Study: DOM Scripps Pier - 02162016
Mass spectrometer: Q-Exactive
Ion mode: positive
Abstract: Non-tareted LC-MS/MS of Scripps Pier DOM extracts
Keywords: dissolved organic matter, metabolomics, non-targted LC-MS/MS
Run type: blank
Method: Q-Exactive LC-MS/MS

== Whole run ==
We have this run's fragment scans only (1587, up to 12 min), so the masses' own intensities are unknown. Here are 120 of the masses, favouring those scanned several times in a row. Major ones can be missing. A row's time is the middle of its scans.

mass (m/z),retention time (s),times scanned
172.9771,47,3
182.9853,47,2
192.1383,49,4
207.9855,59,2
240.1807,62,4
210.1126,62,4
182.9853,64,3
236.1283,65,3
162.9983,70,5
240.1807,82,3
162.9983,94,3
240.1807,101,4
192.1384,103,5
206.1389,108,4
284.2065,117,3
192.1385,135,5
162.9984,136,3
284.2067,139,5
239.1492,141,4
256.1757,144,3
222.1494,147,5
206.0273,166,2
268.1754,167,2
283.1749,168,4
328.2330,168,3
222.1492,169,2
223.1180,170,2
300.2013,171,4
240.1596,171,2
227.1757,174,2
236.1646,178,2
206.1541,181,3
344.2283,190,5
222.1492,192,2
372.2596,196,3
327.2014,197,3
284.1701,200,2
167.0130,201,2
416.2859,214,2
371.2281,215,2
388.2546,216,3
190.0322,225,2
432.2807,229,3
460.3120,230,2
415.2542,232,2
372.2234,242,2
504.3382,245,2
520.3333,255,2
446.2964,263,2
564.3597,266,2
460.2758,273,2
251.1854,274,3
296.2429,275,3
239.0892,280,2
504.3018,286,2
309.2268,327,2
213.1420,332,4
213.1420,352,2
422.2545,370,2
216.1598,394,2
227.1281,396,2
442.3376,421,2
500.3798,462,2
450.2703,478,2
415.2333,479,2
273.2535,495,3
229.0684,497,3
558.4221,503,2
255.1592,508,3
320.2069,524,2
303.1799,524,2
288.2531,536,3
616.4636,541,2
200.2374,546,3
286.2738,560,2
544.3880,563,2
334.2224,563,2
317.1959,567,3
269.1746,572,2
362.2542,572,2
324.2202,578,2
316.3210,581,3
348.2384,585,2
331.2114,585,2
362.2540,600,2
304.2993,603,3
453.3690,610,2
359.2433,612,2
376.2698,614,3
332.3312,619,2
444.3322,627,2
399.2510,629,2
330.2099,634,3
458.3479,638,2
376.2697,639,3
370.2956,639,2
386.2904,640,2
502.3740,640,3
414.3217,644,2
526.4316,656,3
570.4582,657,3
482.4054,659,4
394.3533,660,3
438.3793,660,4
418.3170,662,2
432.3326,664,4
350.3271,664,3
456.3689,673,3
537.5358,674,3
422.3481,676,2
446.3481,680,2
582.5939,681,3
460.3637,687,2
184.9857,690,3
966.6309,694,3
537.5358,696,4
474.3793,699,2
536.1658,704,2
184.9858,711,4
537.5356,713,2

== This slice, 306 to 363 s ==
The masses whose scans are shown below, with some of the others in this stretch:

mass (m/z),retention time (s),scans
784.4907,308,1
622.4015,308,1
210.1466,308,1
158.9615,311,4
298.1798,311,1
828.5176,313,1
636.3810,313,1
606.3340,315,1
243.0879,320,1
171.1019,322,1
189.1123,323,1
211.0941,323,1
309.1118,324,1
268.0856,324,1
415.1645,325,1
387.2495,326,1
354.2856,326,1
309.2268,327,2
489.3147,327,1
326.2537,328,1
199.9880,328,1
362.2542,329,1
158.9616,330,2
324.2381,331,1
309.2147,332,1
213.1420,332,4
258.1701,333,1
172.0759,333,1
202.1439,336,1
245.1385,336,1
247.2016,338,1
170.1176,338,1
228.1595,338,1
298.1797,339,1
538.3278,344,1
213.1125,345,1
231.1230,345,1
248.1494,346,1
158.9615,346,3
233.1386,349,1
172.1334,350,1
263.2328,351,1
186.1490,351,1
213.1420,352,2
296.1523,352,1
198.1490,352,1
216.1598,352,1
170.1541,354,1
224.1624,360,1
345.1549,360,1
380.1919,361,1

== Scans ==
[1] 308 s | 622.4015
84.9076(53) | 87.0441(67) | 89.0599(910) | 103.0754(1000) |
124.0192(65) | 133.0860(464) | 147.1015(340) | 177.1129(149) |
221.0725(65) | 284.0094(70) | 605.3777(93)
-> Fragment formulas: 147.1015 C7H15O3+, 133.0860 C6H13O3+, 103.0754 C5H11O2+, 89.0599 C4H9O2+. Tentatively COCCOCCOCCOCCOCCOCCOCCOCCOCCOCCOCCOCCOCCO (C27H56O14, [M+NH4]+). (p = 0.63). Class: Organooxygen compounds.
Chance of each structure for C27H56O14 [M+NH4]+:
  COCCOCCOCCOCCOCCOCCOCCOCCOCCOCCOCCOCCOCCO: 0.63
  none of these: 0.37

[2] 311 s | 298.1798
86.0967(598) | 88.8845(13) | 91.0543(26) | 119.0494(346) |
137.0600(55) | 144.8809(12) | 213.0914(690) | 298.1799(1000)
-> Assigned ions: 213.0914 C14H13O2+, 137.0600 C8H9O2+, 119.0494 C8H7O+, 86.0967 C5H12N+. Likely formula C19H23NO2 ([M+H]+, ion C19H24NO2+). (p = 0.72)

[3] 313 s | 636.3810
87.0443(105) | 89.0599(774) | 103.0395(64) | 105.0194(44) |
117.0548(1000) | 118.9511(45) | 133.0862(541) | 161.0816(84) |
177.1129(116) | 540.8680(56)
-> Likely COC(=O)COCCOCCOCCOCCOCCOCCOCCOCCOCCOCCOCCOCCO (C27H54O15, [M+NH4]+). (p = 0.73). Class: Carboxylic acids and derivatives.
Chance of each structure for C27H54O15 [M+NH4]+:
  COC(=O)COCCOCCOCCOCCOCCOCCOCCOCCOCCOCCOCCOCCO: 0.73
  O=C(O)CCOCCOCCOCCOCCOCCOCCOCCOCCOCCOCCOCCOCCO: 0.06
  none of these: 0.21

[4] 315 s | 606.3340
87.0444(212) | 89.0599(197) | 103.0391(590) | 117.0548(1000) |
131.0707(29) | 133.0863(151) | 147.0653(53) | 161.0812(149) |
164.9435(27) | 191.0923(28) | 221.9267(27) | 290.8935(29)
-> Likely COC(=O)COCCOCCOCCOCCOCCOCCOCCOCCOCCOCCOCC(=O)O (C25H48O15, [M+NH4]+). (p = 0.71). Class: Carboxylic acids and derivatives.
Chance of each structure for C25H48O15 [M+NH4]+:
  COC(=O)COCCOCCOCCOCCOCCOCCOCCOCCOCCOCCOCC(=O)O: 0.71
  none of these: 0.29

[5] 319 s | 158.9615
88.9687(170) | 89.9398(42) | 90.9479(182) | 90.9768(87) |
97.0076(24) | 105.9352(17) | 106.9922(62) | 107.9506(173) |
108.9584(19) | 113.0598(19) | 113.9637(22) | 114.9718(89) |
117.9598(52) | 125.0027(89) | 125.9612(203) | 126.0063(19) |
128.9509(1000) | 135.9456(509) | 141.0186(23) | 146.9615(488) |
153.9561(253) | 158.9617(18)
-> Reads as salt cluster ion. (p = 0.80)

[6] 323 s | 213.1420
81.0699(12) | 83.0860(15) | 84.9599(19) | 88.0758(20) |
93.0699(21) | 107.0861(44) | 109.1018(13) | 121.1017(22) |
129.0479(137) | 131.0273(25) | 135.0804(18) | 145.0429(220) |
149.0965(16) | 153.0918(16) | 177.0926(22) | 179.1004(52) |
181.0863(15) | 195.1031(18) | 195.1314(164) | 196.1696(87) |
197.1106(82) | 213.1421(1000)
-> Mass differences fit H2O to 195.1314. By mass alone: 121.1017 C9H13+, 109.1018 C8H13+, 107.0861 C8H11+, 93.0699 C7H9+, 83.0860 C6H11+.

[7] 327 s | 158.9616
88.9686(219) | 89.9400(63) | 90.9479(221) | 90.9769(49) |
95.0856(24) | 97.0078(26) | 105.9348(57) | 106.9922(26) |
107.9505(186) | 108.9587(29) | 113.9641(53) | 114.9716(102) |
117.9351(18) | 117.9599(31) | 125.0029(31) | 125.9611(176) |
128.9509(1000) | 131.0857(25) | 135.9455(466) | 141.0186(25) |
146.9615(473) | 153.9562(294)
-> Reads as salt cluster ion. (p = 0.80)

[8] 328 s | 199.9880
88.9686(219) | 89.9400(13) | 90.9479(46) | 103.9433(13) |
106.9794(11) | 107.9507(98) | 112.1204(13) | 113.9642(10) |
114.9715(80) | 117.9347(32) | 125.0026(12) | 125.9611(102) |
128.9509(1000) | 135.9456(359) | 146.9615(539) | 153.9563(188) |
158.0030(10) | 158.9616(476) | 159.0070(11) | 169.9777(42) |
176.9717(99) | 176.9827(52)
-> Reads as inorganic or metal-containing ion. (p = 0.80)

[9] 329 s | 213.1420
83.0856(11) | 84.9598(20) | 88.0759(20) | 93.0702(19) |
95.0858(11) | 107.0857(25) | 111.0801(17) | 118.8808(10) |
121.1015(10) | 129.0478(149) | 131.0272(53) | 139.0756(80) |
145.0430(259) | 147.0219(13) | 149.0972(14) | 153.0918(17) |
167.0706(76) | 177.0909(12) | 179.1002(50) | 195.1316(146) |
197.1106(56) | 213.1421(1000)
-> Mass differences fit H2O to 195.1316. By mass alone: 107.0857 C8H11+, 93.0702 C7H9+.

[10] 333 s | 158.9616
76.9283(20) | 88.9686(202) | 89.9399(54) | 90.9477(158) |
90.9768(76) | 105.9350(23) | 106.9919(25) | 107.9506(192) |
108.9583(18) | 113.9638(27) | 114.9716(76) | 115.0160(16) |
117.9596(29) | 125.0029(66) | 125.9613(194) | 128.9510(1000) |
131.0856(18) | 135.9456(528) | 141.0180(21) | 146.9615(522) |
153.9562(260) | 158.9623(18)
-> Reads as salt cluster ion. (p = 0.80)

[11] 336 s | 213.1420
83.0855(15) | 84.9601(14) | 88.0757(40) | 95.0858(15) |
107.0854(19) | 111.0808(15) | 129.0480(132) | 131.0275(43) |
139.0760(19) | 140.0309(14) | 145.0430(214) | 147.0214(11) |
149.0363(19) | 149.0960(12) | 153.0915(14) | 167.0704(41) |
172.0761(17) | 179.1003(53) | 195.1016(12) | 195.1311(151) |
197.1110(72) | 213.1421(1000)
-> Mass differences fit H2O to 195.1311. By mass alone: 107.0854 C8H11+, 95.0858 C7H11+, 83.0855 C6H11+.

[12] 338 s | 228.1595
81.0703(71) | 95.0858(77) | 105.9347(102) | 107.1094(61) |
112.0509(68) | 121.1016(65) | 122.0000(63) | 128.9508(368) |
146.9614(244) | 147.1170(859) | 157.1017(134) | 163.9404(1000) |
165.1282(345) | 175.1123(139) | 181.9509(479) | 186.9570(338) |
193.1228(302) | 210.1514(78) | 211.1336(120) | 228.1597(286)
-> Mass differences fit NH3 to 211.1336, H2O + NH3 to 193.1228. Likely formula C12H18O3 ([M+NH4]+, ion C12H22NO3+).

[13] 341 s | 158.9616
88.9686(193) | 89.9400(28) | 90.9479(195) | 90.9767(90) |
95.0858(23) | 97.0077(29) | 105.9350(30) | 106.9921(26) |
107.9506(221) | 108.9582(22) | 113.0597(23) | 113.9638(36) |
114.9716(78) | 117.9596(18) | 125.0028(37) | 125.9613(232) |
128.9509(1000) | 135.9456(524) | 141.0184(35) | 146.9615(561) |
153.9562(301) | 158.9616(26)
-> Reads as salt cluster ion. (p = 0.80)

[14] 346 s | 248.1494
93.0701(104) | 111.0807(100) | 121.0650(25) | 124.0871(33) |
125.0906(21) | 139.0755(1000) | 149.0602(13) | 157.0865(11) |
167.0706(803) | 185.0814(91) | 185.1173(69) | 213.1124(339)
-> Likely formula C11H18O5 ([M+NH4]+, ion C11H22NO5+). (p = 0.94)

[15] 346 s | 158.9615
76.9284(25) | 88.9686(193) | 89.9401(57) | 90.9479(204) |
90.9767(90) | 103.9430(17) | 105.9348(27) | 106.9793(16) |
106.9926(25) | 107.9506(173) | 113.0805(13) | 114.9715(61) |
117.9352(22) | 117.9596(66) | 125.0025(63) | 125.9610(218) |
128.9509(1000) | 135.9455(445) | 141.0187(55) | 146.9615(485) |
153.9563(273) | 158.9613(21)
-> Reads as salt cluster ion. (p = 0.80)

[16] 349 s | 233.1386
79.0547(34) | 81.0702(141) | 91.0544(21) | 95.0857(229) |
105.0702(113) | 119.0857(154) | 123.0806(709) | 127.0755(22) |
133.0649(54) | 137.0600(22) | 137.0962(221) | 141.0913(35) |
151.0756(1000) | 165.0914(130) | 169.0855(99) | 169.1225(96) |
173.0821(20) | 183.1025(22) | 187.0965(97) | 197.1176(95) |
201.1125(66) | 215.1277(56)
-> Likely formula C11H20O5 ([M+H]+, ion C11H21O5+). (p = 0.94)

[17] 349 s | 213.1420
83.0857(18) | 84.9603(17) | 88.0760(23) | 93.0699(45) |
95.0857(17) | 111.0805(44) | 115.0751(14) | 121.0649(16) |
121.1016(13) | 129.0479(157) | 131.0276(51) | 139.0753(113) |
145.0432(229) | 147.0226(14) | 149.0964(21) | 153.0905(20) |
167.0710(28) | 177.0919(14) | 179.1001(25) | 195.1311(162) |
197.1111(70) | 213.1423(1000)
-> Mass differences fit H2O to 195.1311. By mass alone: 121.1016 C9H13+, 95.0857 C7H11+, 93.0699 C7H9+, 83.0857 C6H11+.

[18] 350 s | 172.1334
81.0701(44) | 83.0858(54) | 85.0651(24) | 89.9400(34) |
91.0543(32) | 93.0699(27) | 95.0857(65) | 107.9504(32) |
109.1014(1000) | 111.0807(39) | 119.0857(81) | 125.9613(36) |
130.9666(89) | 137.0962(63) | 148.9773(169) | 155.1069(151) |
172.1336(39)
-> Likely formula C9H14O2 ([M+NH4]+, ion C9H18NO2+). (p = 0.82)

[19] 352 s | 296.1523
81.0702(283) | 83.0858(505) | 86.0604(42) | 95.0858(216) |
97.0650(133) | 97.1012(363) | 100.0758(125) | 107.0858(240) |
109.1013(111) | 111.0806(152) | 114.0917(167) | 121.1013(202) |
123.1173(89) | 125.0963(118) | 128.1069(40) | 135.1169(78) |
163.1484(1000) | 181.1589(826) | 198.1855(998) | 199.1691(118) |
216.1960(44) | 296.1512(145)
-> By mass alone: 163.1484 C12H19+, 107.0858 C8H11+, 97.1012 C7H13+, 83.0858 C6H11+, 81.0702 C6H9+.

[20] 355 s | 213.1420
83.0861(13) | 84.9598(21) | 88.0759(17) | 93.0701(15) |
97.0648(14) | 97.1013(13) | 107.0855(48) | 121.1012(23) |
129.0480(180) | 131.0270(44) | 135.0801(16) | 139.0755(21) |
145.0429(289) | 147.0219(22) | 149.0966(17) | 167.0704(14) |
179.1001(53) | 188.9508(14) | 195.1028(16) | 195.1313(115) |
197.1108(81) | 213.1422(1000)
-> Mass differences fit H2O to 195.1313. By mass alone: 121.1012 C9H13+, 107.0855 C8H11+, 93.0701 C7H9+.

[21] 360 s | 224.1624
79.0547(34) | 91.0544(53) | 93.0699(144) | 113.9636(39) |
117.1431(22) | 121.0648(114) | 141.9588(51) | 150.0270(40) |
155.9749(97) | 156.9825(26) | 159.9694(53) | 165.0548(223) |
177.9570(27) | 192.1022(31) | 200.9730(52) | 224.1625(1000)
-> Composition C11H23NNaO2+; not identified further. Another ion of the same compound would help confirm this.

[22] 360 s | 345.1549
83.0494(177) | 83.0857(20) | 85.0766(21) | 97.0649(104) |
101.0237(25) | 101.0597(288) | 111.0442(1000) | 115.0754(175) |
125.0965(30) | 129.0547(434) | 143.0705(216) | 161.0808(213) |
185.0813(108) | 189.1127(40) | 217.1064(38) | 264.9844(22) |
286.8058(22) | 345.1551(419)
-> Composition C16H25O8+; not identified further. (p = 0.99)

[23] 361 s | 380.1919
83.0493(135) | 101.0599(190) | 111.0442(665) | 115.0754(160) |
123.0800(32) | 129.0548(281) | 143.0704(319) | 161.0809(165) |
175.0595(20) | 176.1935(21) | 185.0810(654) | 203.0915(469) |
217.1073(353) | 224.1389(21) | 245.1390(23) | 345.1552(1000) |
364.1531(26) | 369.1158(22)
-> Assigned product ions: 345.1552 C16H25O8+, 203.0915 C9H15O5+, 185.0810 C9H13O4+, 111.0442 C6H7O2+. Likely formula C16H26O9 ([M+NH4]+, ion C16H30NO9+). (p = 0.98)

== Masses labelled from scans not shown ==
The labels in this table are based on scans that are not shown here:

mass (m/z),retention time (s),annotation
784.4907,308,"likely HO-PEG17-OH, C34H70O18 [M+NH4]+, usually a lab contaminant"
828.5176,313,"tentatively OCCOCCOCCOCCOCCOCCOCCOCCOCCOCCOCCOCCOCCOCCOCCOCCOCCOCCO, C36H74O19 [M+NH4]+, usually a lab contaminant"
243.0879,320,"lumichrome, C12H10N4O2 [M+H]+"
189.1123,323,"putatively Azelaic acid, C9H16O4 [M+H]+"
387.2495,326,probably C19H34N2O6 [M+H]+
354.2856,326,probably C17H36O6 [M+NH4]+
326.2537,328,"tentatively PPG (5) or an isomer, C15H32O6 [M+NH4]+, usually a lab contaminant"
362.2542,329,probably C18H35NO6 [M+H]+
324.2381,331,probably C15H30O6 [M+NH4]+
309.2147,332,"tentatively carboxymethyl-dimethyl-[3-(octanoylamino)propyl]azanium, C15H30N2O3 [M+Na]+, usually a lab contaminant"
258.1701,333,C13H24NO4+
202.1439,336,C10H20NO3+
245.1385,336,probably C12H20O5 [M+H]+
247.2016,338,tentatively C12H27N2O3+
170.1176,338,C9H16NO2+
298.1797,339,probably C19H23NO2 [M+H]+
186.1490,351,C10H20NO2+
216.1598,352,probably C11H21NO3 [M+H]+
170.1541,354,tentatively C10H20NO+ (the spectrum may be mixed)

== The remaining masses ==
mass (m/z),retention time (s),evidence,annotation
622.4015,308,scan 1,"tentatively COCCOCCOCCOCCOCCOCCOCCOCCOCCOCCOCCOCCOCCO, C27H56O14 [M+NH4]+, usually a lab contaminant"
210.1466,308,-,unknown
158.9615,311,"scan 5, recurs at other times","probably a salt cluster ion (perhaps background, or a peak's tail)"
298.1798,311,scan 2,probably C19H23NO2 [M+H]+
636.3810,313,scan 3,"likely COC(=O)COCCOCCOCCOCCOCCOCCOCCOCCOCCOCCOCCOCCO, C27H54O15 [M+NH4]+, usually a lab contaminant"
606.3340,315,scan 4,"likely COC(=O)COCCOCCOCCOCCOCCOCCOCCOCCOCCOCCOCC(=O)O, C25H48O15 [M+NH4]+, usually a lab contaminant"
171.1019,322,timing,probably [M+H-H2O]+ of the molecule that gives 189.1123 (putatively Azelaic acid)
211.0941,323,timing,probably [M+Na]+ of the molecule that gives 189.1123 (putatively Azelaic acid)
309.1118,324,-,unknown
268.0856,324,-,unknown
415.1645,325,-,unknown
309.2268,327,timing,"probably [M+H]+ of the molecule that gives 326.2537 (tentatively PPG (5) or an isomer), usually a lab contaminant"
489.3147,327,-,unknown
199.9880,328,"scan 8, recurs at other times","probably an inorganic or metal-containing ion (perhaps background, or a peak's tail)"
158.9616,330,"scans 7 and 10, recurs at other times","probably a salt cluster ion (perhaps background, or a peak's tail)"
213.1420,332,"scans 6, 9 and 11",unknown
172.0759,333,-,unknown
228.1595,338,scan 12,probably C12H18O3 [M+NH4]+
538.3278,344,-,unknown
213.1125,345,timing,probably [M+H-H2O]+ of the molecule that gives 248.1494 (C11H18O5)
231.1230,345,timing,probably [M+H]+ of the molecule that gives 248.1494 (C11H18O5)
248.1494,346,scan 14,probably C11H18O5 [M+NH4]+
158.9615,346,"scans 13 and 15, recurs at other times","probably a salt cluster ion (perhaps background, or a peak's tail)"
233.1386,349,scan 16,probably C11H20O5 [M+H]+
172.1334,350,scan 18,probably C9H14O2 [M+NH4]+
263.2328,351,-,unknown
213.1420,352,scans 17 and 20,unknown
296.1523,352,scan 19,unknown
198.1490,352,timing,probably [M+H-H2O]+ of the molecule that gives 216.1598 (C11H21NO3)
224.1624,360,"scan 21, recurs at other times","probably C11H23NNaO2+ (perhaps background, or a peak's tail)"
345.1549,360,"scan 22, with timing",probably [M+H-H2O]+ of the molecule that gives 380.1919 (C16H26O9)
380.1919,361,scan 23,probably C16H26O9 [M+NH4]+

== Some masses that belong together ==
- At 323 s, 3 masses probably come from one molecule, putatively Azelaic acid (C9H16O4): 189.1123 [M+H]+, 211.0941 [M+Na]+ and 171.1019 [M+H-H2O]+.
- At 328 s, 2 masses probably come from one molecule, tentatively PPG (5) or an isomer (C15H32O6), usually a lab contaminant: 326.2537 [M+NH4]+ and 309.2268 [M+H]+.
- At 346 s, 3 masses probably come from one molecule, C11H18O5: 248.1494 [M+NH4]+, 231.1230 [M+H]+ and 213.1125 [M+H-H2O]+.
- At 352 s, 2 masses probably come from one molecule, C11H21NO3: 216.1598 [M+H]+ and 198.1490 [M+H-H2O]+.
- At 361 s, 2 masses probably come from one molecule, C16H26O9: 380.1919 [M+NH4]+ and 345.1549 [M+H-H2O]+.